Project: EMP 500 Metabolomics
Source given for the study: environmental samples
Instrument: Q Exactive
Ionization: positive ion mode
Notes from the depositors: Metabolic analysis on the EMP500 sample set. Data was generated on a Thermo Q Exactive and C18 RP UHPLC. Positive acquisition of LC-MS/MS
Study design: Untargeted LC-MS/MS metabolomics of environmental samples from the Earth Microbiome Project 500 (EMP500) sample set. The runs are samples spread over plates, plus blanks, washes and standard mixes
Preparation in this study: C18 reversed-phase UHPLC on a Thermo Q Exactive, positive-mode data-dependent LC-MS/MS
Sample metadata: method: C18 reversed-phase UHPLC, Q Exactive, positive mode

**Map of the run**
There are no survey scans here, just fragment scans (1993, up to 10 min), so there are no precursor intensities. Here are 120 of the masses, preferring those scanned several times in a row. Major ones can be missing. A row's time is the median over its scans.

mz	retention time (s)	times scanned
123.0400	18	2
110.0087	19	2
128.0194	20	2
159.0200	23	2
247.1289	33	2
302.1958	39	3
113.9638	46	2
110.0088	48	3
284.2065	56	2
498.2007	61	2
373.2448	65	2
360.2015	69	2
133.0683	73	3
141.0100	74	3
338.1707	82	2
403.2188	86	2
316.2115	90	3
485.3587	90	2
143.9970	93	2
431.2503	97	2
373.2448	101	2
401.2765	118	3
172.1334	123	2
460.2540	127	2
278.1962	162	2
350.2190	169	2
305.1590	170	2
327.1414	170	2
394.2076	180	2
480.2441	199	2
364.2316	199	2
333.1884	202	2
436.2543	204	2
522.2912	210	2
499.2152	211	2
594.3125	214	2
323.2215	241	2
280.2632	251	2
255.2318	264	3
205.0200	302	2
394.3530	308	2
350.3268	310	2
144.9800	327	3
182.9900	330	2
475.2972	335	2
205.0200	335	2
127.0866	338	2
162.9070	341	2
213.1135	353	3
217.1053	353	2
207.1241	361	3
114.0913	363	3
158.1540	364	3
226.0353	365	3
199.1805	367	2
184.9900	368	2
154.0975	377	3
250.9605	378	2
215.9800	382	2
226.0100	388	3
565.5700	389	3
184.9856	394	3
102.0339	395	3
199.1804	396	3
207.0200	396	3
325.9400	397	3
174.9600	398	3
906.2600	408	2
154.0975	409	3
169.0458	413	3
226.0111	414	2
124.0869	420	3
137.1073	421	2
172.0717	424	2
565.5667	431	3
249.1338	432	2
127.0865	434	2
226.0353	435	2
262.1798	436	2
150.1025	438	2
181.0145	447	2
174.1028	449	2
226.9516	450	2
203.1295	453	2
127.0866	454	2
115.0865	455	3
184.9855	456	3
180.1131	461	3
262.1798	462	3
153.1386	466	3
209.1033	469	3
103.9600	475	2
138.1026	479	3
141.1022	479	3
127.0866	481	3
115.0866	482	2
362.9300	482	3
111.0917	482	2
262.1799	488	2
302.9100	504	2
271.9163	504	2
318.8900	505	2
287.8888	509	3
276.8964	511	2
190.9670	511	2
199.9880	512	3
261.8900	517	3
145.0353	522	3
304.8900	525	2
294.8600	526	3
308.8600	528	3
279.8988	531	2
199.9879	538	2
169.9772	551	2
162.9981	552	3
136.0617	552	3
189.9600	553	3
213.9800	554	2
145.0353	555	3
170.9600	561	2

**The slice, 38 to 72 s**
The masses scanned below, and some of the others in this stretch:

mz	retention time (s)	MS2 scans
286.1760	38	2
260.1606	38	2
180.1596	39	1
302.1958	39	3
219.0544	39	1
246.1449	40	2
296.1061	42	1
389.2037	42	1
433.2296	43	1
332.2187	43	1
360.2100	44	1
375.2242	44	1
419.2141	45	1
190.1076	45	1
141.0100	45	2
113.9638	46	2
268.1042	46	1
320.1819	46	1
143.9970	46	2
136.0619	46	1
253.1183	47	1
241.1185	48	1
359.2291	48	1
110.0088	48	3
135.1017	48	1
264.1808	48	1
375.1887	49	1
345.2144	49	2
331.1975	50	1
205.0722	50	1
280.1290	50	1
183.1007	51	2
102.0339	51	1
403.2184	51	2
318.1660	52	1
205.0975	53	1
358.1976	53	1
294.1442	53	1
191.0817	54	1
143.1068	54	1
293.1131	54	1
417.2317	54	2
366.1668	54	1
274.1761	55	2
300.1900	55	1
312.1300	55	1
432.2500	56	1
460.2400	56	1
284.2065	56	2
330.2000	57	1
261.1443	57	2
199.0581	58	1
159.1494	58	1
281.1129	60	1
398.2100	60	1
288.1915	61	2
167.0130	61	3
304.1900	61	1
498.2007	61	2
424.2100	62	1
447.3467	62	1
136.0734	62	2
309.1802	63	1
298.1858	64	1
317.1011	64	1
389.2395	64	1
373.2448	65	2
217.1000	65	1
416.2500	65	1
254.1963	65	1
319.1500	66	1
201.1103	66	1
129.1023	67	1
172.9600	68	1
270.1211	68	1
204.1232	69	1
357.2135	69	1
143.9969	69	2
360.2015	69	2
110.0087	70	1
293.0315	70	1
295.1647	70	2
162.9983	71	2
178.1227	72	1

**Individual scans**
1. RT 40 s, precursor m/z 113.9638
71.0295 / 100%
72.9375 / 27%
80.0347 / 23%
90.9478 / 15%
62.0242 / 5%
Probably not a sample metabolite as such: iron adduct ion, FeC2H4NO+. A better scan would help confirm this. Confidence 0.95.

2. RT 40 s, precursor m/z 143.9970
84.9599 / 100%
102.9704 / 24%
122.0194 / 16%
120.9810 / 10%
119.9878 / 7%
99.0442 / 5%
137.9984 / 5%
Likely inorganic or metal-containing ion. Confidence 0.80.

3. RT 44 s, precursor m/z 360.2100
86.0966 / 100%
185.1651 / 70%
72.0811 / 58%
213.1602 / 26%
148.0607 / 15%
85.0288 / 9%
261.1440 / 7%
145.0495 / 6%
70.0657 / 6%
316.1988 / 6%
Small ions: 86.0966 C5H12N+, 85.0288 C4H5O2+, 72.0811 C4H10N+, 70.0657 C4H8N+.

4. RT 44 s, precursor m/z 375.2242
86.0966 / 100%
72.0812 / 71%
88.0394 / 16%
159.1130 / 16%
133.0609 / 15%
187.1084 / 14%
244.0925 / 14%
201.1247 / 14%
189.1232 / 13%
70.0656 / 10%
Fragment formulas: 187.1084 C8H15N2O3+, 159.1130 C7H15N2O2+, 133.0609 C4H9N2O3+, 88.0394 C3H6NO2+, 86.0966 C5H12N+, 72.0812 C4H10N+. Tentative composition C16H31N4O6+. Confidence 0.69.
Ranked candidates for C16H30N4O6 [M+H]+: CCC(C)C(NC(=O)C(N)C(N)C(=O)NC(C(=O)O)C(C)CC)C(=O)O 0.08; CCC(C)C(NC(=O)C(CO)NC(=O)C(NC(=O)CN)C(C)C)C(=O)O (in silico) 0.03; none of these 0.89

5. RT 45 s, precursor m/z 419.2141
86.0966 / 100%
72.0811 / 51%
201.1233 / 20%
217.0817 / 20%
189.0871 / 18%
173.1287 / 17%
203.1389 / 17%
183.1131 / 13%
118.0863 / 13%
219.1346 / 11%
Assigned product ions: 201.1233 C9H17N2O3+, 86.0966 C5H12N+, 72.0811 C4H10N+. C17H31N4O8+; most likely C17H30N4O8 as [M+H]+. No structure assigned. Confidence 0.93.

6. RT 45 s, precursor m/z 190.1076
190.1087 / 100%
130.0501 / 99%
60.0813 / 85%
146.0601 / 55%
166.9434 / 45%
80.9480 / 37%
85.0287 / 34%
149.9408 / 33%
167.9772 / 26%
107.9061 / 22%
Fragment formulas: 130.0501 C5H8NO3+, 60.0813 C3H10N+. Ion formula C8H16NO4+; adduct and structure open.

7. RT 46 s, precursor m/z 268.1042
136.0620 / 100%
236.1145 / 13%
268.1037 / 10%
Precursor loses C5H8O4 to 136.0620. [M+H]+ of C10H13N5O4; a weak lead is Adenosine, Nc1ncnc2c1ncn2C1OC(CO)C(O)C1O or something close to it. Confidence 0.58.
Ranked candidates for C10H13N5O4 [M+H]+: Adenosine, Nc1ncnc2c1ncn2C1OC(CO)C(O)C1O 0.29; none of these 0.71

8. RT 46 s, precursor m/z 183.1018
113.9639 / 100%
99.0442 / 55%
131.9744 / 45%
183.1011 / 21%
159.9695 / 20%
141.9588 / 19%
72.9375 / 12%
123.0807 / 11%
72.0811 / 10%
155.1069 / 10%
Precursor loses C2H4O2 to 123.0807. Tentative composition C10H15O3+. Much of the strong signal is not assigned to this ion.

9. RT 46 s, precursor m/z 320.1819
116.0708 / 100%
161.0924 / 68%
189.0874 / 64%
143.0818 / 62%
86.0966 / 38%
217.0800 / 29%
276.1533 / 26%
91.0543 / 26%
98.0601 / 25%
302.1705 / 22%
C13H26N3O6+; most likely C13H25N3O6 as [M+H]+. No structure assigned. Confidence 0.96. Likely class: Carboxylic acids and derivatives.
Ranked candidates for C13H25N3O6 [M+H]+: Ser-Thr-Ile, CCC(C)C(NC(=O)C(NC(=O)C(N)CO)C(C)O)C(=O)O 0.10; Ser-Thr-Leu, CC(C)CC(NC(=O)C(NC(=O)C(N)CO)C(C)O)C(=O)O 0.10; none of these 0.80

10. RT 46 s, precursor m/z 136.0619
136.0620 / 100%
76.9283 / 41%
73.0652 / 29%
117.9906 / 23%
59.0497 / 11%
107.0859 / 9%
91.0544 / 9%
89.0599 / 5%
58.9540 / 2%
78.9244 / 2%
Tentative composition C5H6N5+. A better scan would help confirm this.

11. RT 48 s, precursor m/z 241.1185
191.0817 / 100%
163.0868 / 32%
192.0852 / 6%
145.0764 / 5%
Fragments: 191.0817 C10H11N2O2+, 163.0868 C9H11N2O+, 145.0764 C9H9N2+. C11H17N2O4+; most likely C11H16N2O4 as [M+H]+. No structure assigned. Confidence 0.84.

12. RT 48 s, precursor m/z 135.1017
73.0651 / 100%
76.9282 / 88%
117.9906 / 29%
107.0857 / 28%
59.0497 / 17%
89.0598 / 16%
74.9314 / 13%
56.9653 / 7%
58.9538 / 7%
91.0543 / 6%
Precursor loses C2H6O to 89.0598. Tentatively 2-(2-Ethoxyethoxy)ethanol, CCOCCOCCO (C6H14O3, [M+H]+). Much of the strong signal is not assigned to this ion.

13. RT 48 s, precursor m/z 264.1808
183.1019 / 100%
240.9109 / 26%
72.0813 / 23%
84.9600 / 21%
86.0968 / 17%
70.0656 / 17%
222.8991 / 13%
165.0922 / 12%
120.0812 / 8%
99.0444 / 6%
Formula candidates: C12H26NO5+, score 0.72. Under C12H26NO5+: assigned product ions: 183.1019 C10H15O3+, 165.0922 C10H13O2+, 99.0444 C5H7O2+.

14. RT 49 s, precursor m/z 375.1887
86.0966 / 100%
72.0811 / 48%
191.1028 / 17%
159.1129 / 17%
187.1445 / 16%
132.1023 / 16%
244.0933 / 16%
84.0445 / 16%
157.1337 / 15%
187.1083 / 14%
C15H27N4O7+; most likely C15H26N4O7 as [M+H]+. No structure assigned. A better scan would help confirm this. Confidence 0.84.

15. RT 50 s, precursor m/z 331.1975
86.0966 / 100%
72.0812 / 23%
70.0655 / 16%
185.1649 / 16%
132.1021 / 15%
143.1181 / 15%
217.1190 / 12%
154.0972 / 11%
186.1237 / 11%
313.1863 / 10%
C14H27N4O5+; most likely C14H26N4O5 as [M+H]+. No structure assigned. Confidence 0.96.

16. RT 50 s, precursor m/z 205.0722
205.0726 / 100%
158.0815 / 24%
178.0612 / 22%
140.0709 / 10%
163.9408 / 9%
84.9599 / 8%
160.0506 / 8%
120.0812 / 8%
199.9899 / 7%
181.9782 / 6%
Precursor loses HCN to 178.0612, CH3NO to 160.0506. Tentative composition C9H9N4O2+. Another ion of the same compound would help confirm this.

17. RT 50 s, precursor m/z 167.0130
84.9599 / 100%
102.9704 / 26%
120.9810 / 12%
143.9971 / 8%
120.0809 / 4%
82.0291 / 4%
Likely inorganic or metal-containing ion. Confidence 0.80.

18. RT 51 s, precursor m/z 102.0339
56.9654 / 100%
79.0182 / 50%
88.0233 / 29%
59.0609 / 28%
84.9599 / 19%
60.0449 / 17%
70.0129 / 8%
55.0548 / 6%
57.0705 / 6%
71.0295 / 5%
No annotation.

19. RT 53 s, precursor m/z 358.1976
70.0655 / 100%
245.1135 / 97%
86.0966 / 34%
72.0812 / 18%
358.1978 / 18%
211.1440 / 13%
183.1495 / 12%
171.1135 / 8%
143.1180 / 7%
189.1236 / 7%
Peaks explained: 245.1135 C10H17N2O5+, 86.0966 C5H12N+, 70.0655 C4H8N+. [M+H]+ of C16H27N3O6; a weak lead is Ile-Pro-Glu, CCC(C)C(N)C(=O)N1CCCC1C(=O)NC(CCC(=O)O)C(=O)O or something close to it. Confidence 0.53.
Ranked candidates for C16H27N3O6 [M+H]+: Ile-Pro-Glu, CCC(C)C(N)C(=O)N1CCCC1C(=O)NC(CCC(=O)O)C(=O)O 0.13; Leu-Pro-Glu, CC(C)CC(N)C(=O)N1CCCC1C(=O)NC(CCC(=O)O)C(=O)O 0.10; none of these 0.77

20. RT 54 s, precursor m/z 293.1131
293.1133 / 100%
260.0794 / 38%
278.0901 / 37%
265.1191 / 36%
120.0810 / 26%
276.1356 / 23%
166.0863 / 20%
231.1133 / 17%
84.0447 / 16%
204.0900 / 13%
Fragment formulas: 265.1191 C13H17N2O4+, 231.1133 C13H15N2O2+, 166.0863 C9H12NO2+, 120.0810 C8H10N+, 84.0447 C4H6NO+. Tentative composition C14H17N2O5+. Confidence 0.66.

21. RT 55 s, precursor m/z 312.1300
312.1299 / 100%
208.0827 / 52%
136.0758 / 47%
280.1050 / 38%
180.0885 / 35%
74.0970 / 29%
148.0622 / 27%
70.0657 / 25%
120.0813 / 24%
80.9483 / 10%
Peaks explained: 280.1050 C11H14N5O4+, 208.0827 C8H10N5O2+, 180.0885 C7H10N5O+, 136.0758 C8H10NO+. C12H18N5O5+; most likely C12H17N5O5 as [M+H]+. No structure assigned. Confidence 0.93. Likely class: Purine nucleosides.
Ranked candidates for C12H17N5O5 [M+H]+: COCNc1ncnc2c1ncn2C1OC(CO)C(O)C1O 0.48; none of these 0.52

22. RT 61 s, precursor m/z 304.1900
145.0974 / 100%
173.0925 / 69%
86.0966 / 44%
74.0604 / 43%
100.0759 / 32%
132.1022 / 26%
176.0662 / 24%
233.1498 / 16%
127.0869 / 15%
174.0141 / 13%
Small ions: 132.1022 C6H14NO2+, 127.0869 C6H11N2O+, 86.0966 C5H12N+, 74.0604 C3H8NO+.

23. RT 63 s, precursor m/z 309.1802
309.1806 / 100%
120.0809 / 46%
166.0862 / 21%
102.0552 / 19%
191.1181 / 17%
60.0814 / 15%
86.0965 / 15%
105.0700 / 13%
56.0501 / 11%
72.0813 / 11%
Ion formula C16H25N2O4+; adduct and structure open. Confidence 0.99.

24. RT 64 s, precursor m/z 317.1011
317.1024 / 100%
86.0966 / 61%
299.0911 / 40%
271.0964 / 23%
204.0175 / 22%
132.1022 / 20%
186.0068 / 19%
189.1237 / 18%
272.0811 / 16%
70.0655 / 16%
Precursor loses H2O to 299.0911, CH3NO to 272.0811, CH2O2 to 271.0964. Small ions: 132.1022 C6H14NO2+, 86.0966 C5H12N+, 70.0655 C4H8N+. Formula candidates: C12H18ClN4O4+, score 0.22.

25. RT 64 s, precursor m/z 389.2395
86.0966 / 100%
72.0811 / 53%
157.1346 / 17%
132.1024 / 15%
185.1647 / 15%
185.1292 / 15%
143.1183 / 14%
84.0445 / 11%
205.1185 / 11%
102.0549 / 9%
C17H33N4O6+; most likely C17H32N4O6 as [M+H]+. No structure assigned. Confidence 0.92. Likely class: Polypeptides.

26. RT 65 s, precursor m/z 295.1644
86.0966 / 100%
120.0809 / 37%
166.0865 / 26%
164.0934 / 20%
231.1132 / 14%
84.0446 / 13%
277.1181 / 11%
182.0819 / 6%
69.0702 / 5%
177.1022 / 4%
[M+H]+ of C15H22N2O4; a weak lead is H-Leu-Tyr-OH, CC(C)CC(N)C(=O)NC(Cc1ccc(O)cc1)C(=O)O or something close to it. Confidence 0.55. Likely class: Carboxylic acids and derivatives.

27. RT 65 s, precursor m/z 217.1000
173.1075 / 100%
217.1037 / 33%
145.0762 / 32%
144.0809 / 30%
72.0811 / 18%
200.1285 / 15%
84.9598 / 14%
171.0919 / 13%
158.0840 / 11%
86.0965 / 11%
Small ions: 86.0965 C5H12N+, 72.0811 C4H10N+.

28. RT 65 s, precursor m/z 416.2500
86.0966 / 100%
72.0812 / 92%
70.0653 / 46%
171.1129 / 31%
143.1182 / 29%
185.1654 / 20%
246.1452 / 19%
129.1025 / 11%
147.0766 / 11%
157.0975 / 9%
Assigned product ions: 86.0966 C5H12N+, 72.0812 C4H10N+. C18H34N5O6+; most likely C18H33N5O6 as [M+H]+. No structure assigned. Confidence 0.97. Likely class: Polypeptides.

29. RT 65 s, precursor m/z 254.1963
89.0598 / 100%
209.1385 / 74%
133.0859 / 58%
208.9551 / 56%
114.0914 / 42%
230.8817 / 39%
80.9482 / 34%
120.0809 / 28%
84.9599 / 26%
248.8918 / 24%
Precursor loses C2H7N to 209.1385. Tentative composition C11H28NO5+. Confidence 0.74. Likely class: Organooxygen compounds. A better scan would help confirm this.

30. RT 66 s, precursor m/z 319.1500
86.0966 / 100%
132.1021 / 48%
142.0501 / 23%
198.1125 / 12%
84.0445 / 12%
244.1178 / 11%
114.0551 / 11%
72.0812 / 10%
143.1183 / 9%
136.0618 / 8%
C13H23N2O7+; most likely C13H22N2O7 as [M+H]+. No structure assigned. Confidence 0.95. Likely class: Carboxylic acids and derivatives.

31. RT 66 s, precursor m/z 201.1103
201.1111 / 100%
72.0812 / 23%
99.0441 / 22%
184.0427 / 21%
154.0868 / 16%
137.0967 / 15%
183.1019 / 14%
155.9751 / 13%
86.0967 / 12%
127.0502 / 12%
Tentative composition C13H14NO+. The selected precursor is its M+1 isotope peak.

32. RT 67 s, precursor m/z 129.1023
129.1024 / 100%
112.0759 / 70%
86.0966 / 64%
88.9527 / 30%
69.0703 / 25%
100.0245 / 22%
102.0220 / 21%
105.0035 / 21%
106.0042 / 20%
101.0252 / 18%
Precursor loses NH3 to 112.0759, HNCO to 86.0966. C6H13N2O+; most likely C6H12N2O as [M+H]+. No structure assigned.

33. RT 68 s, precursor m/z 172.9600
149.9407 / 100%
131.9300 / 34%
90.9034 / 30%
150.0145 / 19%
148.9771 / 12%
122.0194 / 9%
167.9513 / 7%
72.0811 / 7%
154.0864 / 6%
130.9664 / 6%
Likely inorganic or metal-containing ion. Confidence 0.80.

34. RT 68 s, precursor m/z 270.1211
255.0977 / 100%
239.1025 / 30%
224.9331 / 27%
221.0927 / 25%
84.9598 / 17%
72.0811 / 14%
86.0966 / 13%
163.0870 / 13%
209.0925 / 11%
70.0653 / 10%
Tentative composition C13H17N3NaO2+. Another ion of the same compound would help confirm this. Confidence 0.60.

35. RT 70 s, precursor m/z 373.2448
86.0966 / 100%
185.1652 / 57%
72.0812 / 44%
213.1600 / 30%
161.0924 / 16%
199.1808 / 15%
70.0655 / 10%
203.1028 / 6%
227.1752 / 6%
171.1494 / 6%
C17H33N4O5+; most likely C17H32N4O5 as [M+H]+. No structure assigned. Confidence 0.98. Likely class: Polypeptides.
Ranked candidates for C17H32N4O5 [M+H]+: CCC(C)C(NC(=O)C(N)C(C)C)C(=O)NC(C)C(=O)NC(C)C(=O)O (in silico) 0.15; none of these 0.85

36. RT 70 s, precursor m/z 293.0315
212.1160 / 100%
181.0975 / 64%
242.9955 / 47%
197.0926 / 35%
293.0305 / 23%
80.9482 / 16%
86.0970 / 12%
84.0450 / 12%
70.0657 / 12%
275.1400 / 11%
Probably not a sample metabolite as such: magnesium adduct ion, MgC12H13O5S+. Confidence 0.58.

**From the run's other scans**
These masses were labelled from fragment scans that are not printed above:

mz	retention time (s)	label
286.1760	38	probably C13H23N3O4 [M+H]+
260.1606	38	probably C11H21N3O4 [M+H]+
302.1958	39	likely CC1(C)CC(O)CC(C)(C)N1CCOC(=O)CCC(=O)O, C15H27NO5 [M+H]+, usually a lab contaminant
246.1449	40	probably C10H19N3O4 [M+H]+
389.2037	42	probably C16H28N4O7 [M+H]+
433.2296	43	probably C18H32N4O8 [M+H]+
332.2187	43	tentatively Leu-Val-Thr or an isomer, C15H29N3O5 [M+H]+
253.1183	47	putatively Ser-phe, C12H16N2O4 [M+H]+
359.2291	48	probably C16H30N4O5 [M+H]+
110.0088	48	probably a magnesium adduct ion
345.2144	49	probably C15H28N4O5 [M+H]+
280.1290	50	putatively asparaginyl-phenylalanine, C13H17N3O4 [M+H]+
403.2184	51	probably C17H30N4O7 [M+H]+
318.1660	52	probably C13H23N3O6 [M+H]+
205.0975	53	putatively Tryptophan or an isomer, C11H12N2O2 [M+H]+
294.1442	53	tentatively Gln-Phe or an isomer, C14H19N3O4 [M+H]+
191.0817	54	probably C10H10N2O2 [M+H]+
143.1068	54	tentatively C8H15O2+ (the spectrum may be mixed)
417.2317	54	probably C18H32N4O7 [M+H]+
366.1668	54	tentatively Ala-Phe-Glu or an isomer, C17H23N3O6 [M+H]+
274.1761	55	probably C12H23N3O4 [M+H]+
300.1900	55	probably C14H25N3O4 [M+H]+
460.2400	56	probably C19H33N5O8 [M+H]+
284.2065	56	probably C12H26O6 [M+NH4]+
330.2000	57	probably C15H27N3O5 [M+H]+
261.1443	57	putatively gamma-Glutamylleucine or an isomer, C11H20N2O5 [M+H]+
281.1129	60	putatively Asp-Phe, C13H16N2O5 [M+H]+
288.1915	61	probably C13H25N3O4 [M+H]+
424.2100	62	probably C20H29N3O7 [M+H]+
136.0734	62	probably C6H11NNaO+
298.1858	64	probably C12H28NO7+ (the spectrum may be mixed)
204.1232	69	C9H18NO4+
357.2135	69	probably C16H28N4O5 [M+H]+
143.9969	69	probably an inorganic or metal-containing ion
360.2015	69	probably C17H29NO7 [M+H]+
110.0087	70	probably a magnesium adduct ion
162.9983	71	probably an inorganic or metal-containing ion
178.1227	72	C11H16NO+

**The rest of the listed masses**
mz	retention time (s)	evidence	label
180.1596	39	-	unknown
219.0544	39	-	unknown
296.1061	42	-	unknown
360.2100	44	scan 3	unknown
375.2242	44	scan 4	tentatively C16H31N4O6+
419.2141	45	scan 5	probably C17H30N4O8 [M+H]+
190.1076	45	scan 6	probably C8H16NO4+
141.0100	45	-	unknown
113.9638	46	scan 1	probably an iron adduct ion
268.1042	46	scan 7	tentatively Adenosine or an isomer, C10H13N5O4 [M+H]+
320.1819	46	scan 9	probably C13H25N3O6 [M+H]+
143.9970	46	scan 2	probably an inorganic or metal-containing ion
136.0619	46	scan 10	tentatively C5H6N5+
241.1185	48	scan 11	probably C11H16N2O4 [M+H]+
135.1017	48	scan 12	tentatively 2-(2-Ethoxyethoxy)ethanol, C6H14O3 [M+H]+ (the spectrum may be mixed), usually a lab contaminant
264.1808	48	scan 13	unknown
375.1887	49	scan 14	probably C15H26N4O7 [M+H]+
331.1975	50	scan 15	probably C14H26N4O5 [M+H]+
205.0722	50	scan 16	tentatively C9H9N4O2+
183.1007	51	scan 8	tentatively C10H15O3+ (the spectrum may be mixed)
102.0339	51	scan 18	unknown
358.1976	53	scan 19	tentatively Ile-Pro-Glu or an isomer, C16H27N3O6 [M+H]+
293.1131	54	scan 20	tentatively C14H17N2O5+
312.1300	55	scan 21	probably C12H17N5O5 [M+H]+
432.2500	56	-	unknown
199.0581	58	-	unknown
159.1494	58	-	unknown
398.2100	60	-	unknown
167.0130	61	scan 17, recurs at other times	probably an inorganic or metal-containing ion (perhaps background, or a peak's tail)
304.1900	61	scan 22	unknown
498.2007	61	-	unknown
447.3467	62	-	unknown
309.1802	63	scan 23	C16H25N2O4+
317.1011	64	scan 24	unknown
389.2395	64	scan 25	probably C17H32N4O6 [M+H]+
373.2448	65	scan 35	probably C17H32N4O5 [M+H]+
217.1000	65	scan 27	unknown
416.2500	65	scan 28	probably C18H33N5O6 [M+H]+
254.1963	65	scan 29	tentatively C11H28NO5+
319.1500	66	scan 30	probably C13H22N2O7 [M+H]+
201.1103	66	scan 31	perhaps an isotope peak of C13H14NO+
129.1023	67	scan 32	probably C6H12N2O [M+H]+
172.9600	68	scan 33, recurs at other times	probably an inorganic or metal-containing ion (perhaps background, or a peak's tail)
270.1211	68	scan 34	tentatively C13H17N3NaO2+
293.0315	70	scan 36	probably a magnesium adduct ion
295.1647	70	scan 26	tentatively H-Leu-Tyr-OH or an isomer, C15H22N2O4 [M+H]+